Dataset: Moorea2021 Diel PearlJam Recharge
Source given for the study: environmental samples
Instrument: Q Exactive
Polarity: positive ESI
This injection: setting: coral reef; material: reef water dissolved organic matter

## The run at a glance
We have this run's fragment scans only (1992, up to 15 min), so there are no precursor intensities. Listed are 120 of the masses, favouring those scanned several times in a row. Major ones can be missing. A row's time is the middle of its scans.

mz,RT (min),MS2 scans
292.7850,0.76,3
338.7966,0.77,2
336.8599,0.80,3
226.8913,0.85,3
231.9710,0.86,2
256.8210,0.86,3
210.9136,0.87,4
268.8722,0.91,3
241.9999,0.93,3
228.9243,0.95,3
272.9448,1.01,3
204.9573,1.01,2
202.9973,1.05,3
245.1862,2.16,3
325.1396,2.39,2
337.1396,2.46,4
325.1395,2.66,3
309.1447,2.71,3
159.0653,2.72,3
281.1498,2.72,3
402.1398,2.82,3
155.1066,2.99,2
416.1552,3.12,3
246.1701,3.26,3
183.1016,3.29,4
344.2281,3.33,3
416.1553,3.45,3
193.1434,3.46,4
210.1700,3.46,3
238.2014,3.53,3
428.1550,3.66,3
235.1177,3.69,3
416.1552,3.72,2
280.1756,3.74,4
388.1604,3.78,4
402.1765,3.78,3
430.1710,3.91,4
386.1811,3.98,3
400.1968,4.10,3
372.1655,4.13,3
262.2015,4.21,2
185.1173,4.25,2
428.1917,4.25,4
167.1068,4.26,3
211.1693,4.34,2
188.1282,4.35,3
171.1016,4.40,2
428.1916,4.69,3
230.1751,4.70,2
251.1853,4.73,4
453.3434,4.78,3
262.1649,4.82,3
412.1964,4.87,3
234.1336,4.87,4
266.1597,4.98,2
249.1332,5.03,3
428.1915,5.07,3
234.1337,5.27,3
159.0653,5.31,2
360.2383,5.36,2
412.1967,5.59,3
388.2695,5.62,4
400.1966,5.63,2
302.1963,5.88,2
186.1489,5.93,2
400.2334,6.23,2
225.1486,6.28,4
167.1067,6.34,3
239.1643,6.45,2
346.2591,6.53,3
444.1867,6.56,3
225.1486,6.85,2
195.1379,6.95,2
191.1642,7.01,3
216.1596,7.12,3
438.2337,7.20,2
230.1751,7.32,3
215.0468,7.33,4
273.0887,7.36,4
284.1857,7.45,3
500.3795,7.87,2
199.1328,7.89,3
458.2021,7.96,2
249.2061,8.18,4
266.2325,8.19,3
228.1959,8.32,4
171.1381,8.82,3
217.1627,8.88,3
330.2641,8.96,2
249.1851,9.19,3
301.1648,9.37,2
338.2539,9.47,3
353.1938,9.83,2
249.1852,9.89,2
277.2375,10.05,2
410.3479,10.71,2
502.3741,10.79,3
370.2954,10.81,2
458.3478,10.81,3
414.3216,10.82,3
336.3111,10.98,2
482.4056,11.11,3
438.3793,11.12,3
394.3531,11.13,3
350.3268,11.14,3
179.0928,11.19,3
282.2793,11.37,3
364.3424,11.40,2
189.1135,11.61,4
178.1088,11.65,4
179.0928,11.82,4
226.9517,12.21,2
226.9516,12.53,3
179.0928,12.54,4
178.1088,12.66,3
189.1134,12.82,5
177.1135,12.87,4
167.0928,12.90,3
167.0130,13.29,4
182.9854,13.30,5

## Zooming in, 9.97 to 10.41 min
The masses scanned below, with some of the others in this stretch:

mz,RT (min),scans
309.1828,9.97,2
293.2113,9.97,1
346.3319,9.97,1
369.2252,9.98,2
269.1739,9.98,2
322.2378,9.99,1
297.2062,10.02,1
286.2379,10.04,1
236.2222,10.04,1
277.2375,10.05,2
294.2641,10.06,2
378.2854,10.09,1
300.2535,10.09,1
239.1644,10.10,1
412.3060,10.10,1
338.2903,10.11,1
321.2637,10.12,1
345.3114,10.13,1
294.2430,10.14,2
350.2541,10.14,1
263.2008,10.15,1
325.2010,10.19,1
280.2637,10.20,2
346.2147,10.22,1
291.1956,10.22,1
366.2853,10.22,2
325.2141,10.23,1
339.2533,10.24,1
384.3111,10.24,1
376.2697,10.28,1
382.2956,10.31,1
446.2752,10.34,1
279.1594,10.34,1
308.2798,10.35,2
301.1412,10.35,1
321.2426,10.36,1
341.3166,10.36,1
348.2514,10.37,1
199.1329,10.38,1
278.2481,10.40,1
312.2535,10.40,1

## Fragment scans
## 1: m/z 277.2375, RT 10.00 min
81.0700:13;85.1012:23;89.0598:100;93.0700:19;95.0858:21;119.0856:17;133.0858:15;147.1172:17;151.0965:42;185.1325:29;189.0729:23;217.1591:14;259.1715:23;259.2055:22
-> C15H33O4+; most likely C15H32O4 as [M+H]+. No structure assigned. Estimated probability 0.96.
Fragment ions:
- 81.0700 C6H9+
- 85.1012 C6H13+
- 93.0700 C7H9+
- 95.0858 C7H11+
- 119.0856 C9H11+
- 147.1172 C11H15+
- 151.0965 C6H15O4+
Ranked candidates for C15H32O4 [M+H]+:
- 2-[2-(2-nonoxyethoxy)ethoxy]ethanol, CCCCCCCCCOCCOCCOCCO: 0.16
- none of these: 0.84

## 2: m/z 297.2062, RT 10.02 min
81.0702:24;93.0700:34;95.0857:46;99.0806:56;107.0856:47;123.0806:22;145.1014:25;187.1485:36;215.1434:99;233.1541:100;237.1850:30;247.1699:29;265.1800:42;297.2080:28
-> Composition C17H29O4+; not identified further. Estimated probability 0.99.
Fragment ions:
- 81.0702 C6H9+
- 93.0700 C7H9+
- 95.0857 C7H11+
- 99.0806 C6H11O+
- 107.0856 C8H11+
- 123.0806 C8H11O+
- 145.1014 C11H13+
- 187.1485 C14H19+
- 215.1434 C15H19O+
- 233.1541 C15H21O2+
- 237.1850 C15H25O2+ loss of C2H4O2
- 247.1699 C16H23O2+
- 265.1800 C16H25O3+ loss of CH4O
- 297.2080 C17H29O4+ (precursor)

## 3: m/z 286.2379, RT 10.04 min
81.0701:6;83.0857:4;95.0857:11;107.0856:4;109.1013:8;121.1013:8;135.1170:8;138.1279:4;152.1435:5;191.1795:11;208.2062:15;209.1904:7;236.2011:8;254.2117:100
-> Composition C16H32NO3+; not identified further. Estimated probability 1.00.
Fragment ions:
- 81.0701 C6H9+
- 95.0857 C7H11+
- 109.1013 C8H13+
- 121.1013 C9H13+
- 135.1170 C10H15+
- 152.1435 C10H18N+
- 191.1795 C14H23+
- 208.2062 C14H26N+ loss of C2H6O3
- 209.1904 C14H25O+ loss of C2H7NO2
- 236.2011 C15H26NO+
- 254.2117 C15H28NO2+ loss of CH4O

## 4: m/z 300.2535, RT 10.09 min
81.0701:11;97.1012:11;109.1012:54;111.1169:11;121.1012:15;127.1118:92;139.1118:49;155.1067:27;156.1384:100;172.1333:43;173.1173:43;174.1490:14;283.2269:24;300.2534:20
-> Composition C17H34NO3+; not identified further. Estimated probability 0.99.
Fragment ions:
- 81.0701 C6H9+
- 97.1012 C7H13+
- 109.1012 C8H13+
- 111.1169 C8H15+
- 121.1012 C9H13+
- 127.1118 C8H15O+
- 139.1118 C9H15O+
- 155.1067 C9H15O2+
- 156.1384 C9H18NO+
- 172.1333 C9H18NO2+
- 173.1173 C9H17O3+
- 174.1490 C9H20NO2+
- 283.2269 C17H31O3+ loss of NH3
- 300.2534 C17H34NO3+ (precursor)

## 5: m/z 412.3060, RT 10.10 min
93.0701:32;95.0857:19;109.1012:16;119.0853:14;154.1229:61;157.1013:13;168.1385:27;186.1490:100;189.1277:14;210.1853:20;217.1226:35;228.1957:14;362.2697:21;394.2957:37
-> C23H42NO5+; most likely C23H41NO5 as [M+H]+. No structure assigned. Estimated probability 0.86.
Fragment ions:
- 93.0701 C7H9+
- 95.0857 C7H11+
- 109.1012 C8H13+
- 119.0853 C9H11+
- 154.1229 C9H16NO+
- 157.1013 C12H13+
- 168.1385 C10H18NO+
- 186.1490 C10H20NO2+
- 189.1277 C13H17O+
- 210.1853 C13H24NO+
- 217.1226 C14H17O2+
- 228.1957 C13H26NO2+
- 362.2697 C22H36NO3+
- 394.2957 C23H40NO4+ loss of H2O

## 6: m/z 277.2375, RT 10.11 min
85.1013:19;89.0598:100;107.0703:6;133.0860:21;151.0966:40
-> Composition C15H33O4+; not identified further. Estimated probability 1.00. Likely class: Organooxygen compounds.
Fragment ions:
- 85.1013 C6H13+
- 107.0703 C4H11O3+
- 151.0966 C6H15O4+

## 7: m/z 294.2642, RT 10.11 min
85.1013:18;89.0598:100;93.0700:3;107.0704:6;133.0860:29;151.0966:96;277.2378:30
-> Elutes with scan 1, and together they fit one molecule, C15H32O4, as [M+H]+ there and [M+NH4]+ here. So this ion is probably C15H36NO4+.
Fragment ions:
- 85.1013 C6H13+
- 107.0704 C4H11O3+
- 151.0966 C6H15O4+
- 277.2378 C15H33O4+ loss of NH3
Ranked candidates for C15H32O4 [M+NH4]+:
- 2-[2-(2-nonoxyethoxy)ethoxy]ethanol, CCCCCCCCCOCCOCCOCCO: 0.45
- 2-[2-[2-(7-methyloctoxy)ethoxy]ethoxy]ethanol, CC(C)CCCCCCOCCOCCOCCO: 0.04
- none of these: 0.51

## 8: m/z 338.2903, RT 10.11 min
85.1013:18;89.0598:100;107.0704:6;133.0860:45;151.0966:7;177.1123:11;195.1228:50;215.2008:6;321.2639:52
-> C17H40NO5+; most likely C17H36O5 as [M+NH4]+. No structure assigned. Estimated probability 1.00. Likely class: Organooxygen compounds.
Fragment ions:
- 85.1013 C6H13+
- 107.0704 C4H11O3+
- 151.0966 C6H15O4+
- 195.1228 C8H19O5+
- 321.2639 C17H37O5+ loss of NH3
Ranked candidates for C17H36O5 [M+NH4]+:
- 2-[2-[2-(2-nonoxyethoxy)ethoxy]ethoxy]ethanol, CCCCCCCCCOCCOCCOCCOCCO: 0.34
- 2-[2-[2-[2-(7-methyloctoxy)ethoxy]ethoxy]ethoxy]ethanol, CC(C)CCCCCCOCCOCCOCCOCCO: 0.06
- none of these: 0.60

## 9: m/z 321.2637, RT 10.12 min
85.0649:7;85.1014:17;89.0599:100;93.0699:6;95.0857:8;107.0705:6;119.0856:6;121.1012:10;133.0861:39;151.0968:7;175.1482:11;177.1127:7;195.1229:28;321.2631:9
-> Appears at about the same time as scan 8, and together they fit one molecule, C17H36O5, as [M+NH4]+ there and [M+H]+ here. Tentatively 2-[2-[2-(2-nonoxyethoxy)ethoxy]ethoxy]ethanol, CCCCCCCCCOCCOCCOCCOCCO or a related isomer (C17H36O5, [M+H]+). Estimated probability 0.51.
Fragment ions:
- 85.0649 C5H9O+
- 85.1014 C6H13+
- 93.0699 C7H9+
- 95.0857 C7H11+
- 107.0705 C4H11O3+
- 119.0856 C9H11+
- 121.1012 C9H13+
- 151.0968 C6H15O4+
- 175.1482 C13H19+
- 195.1229 C8H19O5+
- 321.2631 C17H37O5+ (precursor)
Ranked candidates for C17H36O5 [M+H]+:
- 2-[2-[2-(2-nonoxyethoxy)ethoxy]ethoxy]ethanol, CCCCCCCCCOCCOCCOCCOCCO: 0.20
- none of these: 0.80

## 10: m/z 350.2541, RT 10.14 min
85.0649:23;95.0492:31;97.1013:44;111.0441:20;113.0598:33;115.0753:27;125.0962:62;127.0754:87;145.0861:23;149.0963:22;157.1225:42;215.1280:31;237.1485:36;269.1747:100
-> C17H36NO6+; most likely C17H32O6 as [M+NH4]+. No structure assigned. Estimated probability 0.99.
Fragment ions:
- 85.0649 C5H9O+
- 95.0492 C6H7O+
- 97.1013 C7H13+
- 111.0441 C6H7O2+
- 113.0598 C6H9O2+
- 115.0753 C6H11O2+
- 125.0962 C8H13O+
- 127.0754 C7H11O2+
- 145.0861 C7H13O3+
- 149.0963 C10H13O+
- 157.1225 C9H17O2+
- 237.1485 C14H21O3+
- 269.1747 C15H25O4+

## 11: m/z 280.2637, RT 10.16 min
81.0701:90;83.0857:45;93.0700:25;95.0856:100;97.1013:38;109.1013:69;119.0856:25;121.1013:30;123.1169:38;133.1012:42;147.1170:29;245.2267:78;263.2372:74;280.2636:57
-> Composition C18H34NO+; not identified further. Estimated probability 0.99.
Fragment ions:
- 81.0701 C6H9+
- 83.0857 C6H11+
- 93.0700 C7H9+
- 95.0856 C7H11+
- 97.1013 C7H13+
- 109.1013 C8H13+
- 119.0856 C9H11+
- 121.1013 C9H13+
- 123.1169 C9H15+
- 133.1012 C10H13+
- 147.1170 C11H15+
- 245.2267 C18H29+ loss of H2O + NH3
- 263.2372 C18H31O+ loss of NH3
- 280.2636 C18H34NO+ (precursor)

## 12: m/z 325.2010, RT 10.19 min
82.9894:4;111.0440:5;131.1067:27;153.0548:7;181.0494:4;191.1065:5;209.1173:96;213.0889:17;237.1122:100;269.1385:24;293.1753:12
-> C18H29O5+; most likely C18H28O5 as [M+H]+. No structure assigned. Estimated probability 0.90.
Fragment ions:
- 111.0440 C6H7O2+
- 131.1067 C7H15O2+
- 153.0548 C8H9O3+
- 191.1065 C12H15O2+
- 209.1173 C12H17O3+
- 237.1122 C13H17O4+ loss of C5H12O
- 269.1385 C14H21O5+ loss of C4H8
- 293.1753 C17H25O4+ loss of CH4O

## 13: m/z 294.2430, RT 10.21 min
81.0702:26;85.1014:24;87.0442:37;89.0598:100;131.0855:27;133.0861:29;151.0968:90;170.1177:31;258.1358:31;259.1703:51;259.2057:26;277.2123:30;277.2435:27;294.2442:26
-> Composition C18H32NO2+; not identified further. Estimated probability 1.00.
Fragment ions:
- 81.0702 C6H9+
- 85.1014 C6H13+
- 87.0442 C4H7O2+
- 131.0855 C10H11+
- 170.1177 C9H16NO2+
- 259.2057 C18H27O+ loss of H2O + NH3
- 294.2442 C18H32NO2+ (precursor)

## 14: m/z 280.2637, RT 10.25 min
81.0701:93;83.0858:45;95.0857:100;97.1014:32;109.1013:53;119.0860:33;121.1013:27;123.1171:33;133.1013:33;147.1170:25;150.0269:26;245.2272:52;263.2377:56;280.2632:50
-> Composition C18H34NO+; not identified further. Estimated probability 0.99.
Fragment ions:
- 81.0701 C6H9+
- 83.0858 C6H11+
- 95.0857 C7H11+
- 97.1014 C7H13+
- 109.1013 C8H13+
- 119.0860 C9H11+
- 121.1013 C9H13+
- 123.1171 C9H15+
- 133.1013 C10H13+
- 147.1170 C11H15+
- 245.2272 C18H29+ loss of H2O + NH3
- 263.2377 C18H31O+ loss of NH3
- 280.2632 C18H34NO+ (precursor)

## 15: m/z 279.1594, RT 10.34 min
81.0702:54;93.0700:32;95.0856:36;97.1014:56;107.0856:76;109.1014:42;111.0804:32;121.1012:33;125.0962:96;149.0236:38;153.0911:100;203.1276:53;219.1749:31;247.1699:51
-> Tentatively 1-O-methyl 9-O-phenyl nonanedioate, COC(=O)CCCCCCCC(=O)Oc1ccccc1 or a related isomer (C16H22O4, [M+H]+). Estimated probability 0.51.
Fragment ions:
- 81.0702 C6H9+
- 93.0700 C7H9+
- 95.0856 C7H11+
- 97.1014 C7H13+
- 107.0856 C8H11+
- 109.1014 C8H13+
- 111.0804 C7H11O+
- 121.1012 C9H13+
- 125.0962 C8H13O+
- 149.0236 C8H5O3+
- 153.0911 C9H13O2+
- 203.1276 C10H19O4+ loss of C6H4
Ranked candidates for C16H22O4 [M+H]+:
- 1-O-methyl 9-O-phenyl nonanedioate, COC(=O)CCCCCCCC(=O)Oc1ccccc1: 0.30
- none of these: 0.70

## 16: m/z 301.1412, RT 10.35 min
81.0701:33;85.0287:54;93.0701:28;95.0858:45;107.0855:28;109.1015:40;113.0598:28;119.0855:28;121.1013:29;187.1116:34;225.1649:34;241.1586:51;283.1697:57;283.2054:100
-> Elutes with scan 15, and the two masses fit one molecule, C16H22O4, as [M+H]+ there and [M+Na]+ here. The ion is then C16H22NaO4+.
Fragment ions:
- 81.0701 C6H9+
- 85.0287 C4H5O2+
- 93.0701 C7H9+
- 95.0858 C7H11+
- 107.0855 C8H11+
- 109.1015 C8H13+
- 113.0598 C6H9O2+
- 119.0855 C9H11+
- 121.1013 C9H13+
- 187.1116 C13H15O+

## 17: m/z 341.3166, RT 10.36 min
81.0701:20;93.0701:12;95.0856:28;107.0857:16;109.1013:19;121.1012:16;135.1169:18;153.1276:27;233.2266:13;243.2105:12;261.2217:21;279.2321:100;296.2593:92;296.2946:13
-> Neutral losses: CH3NO to 296.2946, C2H7N to 296.2593. Small ions: 153.1276 C10H17O+, 135.1169 C10H15+, 121.1012 C9H13+, 109.1013 C8H13+, 107.0857 C8H11+, 95.0856 C7H11+, 93.0701 C7H9+, 81.0701 C6H9+. Candidate ion formulas, none certain: C20H41N2O2+, score 0.44.

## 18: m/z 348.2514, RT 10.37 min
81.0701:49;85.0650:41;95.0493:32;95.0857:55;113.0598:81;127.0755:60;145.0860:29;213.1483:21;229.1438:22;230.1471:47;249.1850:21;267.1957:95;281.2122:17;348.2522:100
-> Ion formula probably C19H35NNaO3+. This ion alone may not settle the call. Estimated probability 0.67.
Fragment ions:
- 81.0701 C6H9+
- 85.0650 C5H9O+
- 95.0493 C6H7O+
- 95.0857 C7H11+
- 113.0598 C6H9O2+
- 127.0755 C7H11O2+
- 145.0860 C7H13O3+
- 213.1483 C12H21O3+
- 249.1850 C16H25O2+
- 267.1957 C16H27O3+ loss of C3H8NNa
- 281.2122 C17H29O3+ loss of C2H6NNa
- 348.2522 C19H35NNaO3+ (precursor)

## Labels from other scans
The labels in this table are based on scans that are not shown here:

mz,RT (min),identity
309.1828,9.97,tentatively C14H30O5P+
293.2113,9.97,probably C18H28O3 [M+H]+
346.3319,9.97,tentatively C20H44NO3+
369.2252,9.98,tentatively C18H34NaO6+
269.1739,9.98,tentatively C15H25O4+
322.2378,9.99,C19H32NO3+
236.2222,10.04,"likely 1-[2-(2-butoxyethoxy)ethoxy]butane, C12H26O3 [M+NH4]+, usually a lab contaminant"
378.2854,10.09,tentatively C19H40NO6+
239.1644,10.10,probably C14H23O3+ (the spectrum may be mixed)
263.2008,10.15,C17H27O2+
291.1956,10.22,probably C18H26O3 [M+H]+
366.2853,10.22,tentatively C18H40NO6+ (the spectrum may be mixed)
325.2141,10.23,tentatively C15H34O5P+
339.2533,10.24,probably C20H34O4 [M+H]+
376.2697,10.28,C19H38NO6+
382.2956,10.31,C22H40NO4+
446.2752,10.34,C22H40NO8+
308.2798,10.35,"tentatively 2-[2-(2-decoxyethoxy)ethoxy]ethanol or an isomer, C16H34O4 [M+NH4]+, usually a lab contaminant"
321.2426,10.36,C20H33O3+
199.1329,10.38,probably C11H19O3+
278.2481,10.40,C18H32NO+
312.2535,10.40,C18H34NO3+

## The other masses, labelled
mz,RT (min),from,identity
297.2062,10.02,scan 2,C17H29O4+
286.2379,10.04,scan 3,C16H32NO3+
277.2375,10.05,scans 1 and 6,probably C15H32O4 [M+H]+
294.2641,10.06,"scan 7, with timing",probably [M+NH4]+ of the molecule that gives 277.2375 (C15H32O4)
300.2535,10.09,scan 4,C17H34NO3+
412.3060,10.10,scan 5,probably C23H41NO5 [M+H]+
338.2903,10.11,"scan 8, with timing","probably [M+NH4]+ of the molecule that gives 321.2637 (C17H36O5), usually a lab contaminant"
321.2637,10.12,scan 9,"tentatively 2-[2-[2-(2-nonoxyethoxy)ethoxy]ethoxy]ethanol or an isomer, C17H36O5 [M+H]+, usually a lab contaminant"
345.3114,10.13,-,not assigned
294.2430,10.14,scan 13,C18H32NO2+
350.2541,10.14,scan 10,probably C17H32O6 [M+NH4]+
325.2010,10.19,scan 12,probably C18H28O5 [M+H]+
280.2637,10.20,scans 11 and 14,C18H34NO+
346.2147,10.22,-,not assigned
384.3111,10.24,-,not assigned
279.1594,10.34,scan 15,"tentatively 1-O-methyl 9-O-phenyl nonanedioate or an isomer, C16H22O4 [M+H]+"
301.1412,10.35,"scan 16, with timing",probably [M+Na]+ of the molecule that gives 279.1594 (tentatively 1-O-methyl 9-O-phenyl nonanedioate or an isomer)
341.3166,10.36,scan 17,not assigned
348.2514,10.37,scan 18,tentatively C19H35NNaO3+

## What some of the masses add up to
- At 10.05 min, 2 masses probably come from one molecule, C15H32O4: 277.2375 [M+H]+ and 294.2641 [M+NH4]+.
- At 10.12 min, 2 masses probably come from one molecule, tentatively 2-[2-[2-(2-nonoxyethoxy)ethoxy]ethoxy]ethanol or an isomer (C17H36O5), usually a lab contaminant: 321.2637 [M+H]+ and 338.2903 [M+NH4]+.
- At 10.34 min, 2 masses probably come from one molecule, tentatively 1-O-methyl 9-O-phenyl nonanedioate or an isomer (C16H22O4): 279.1594 [M+H]+ and 301.1412 [M+Na]+.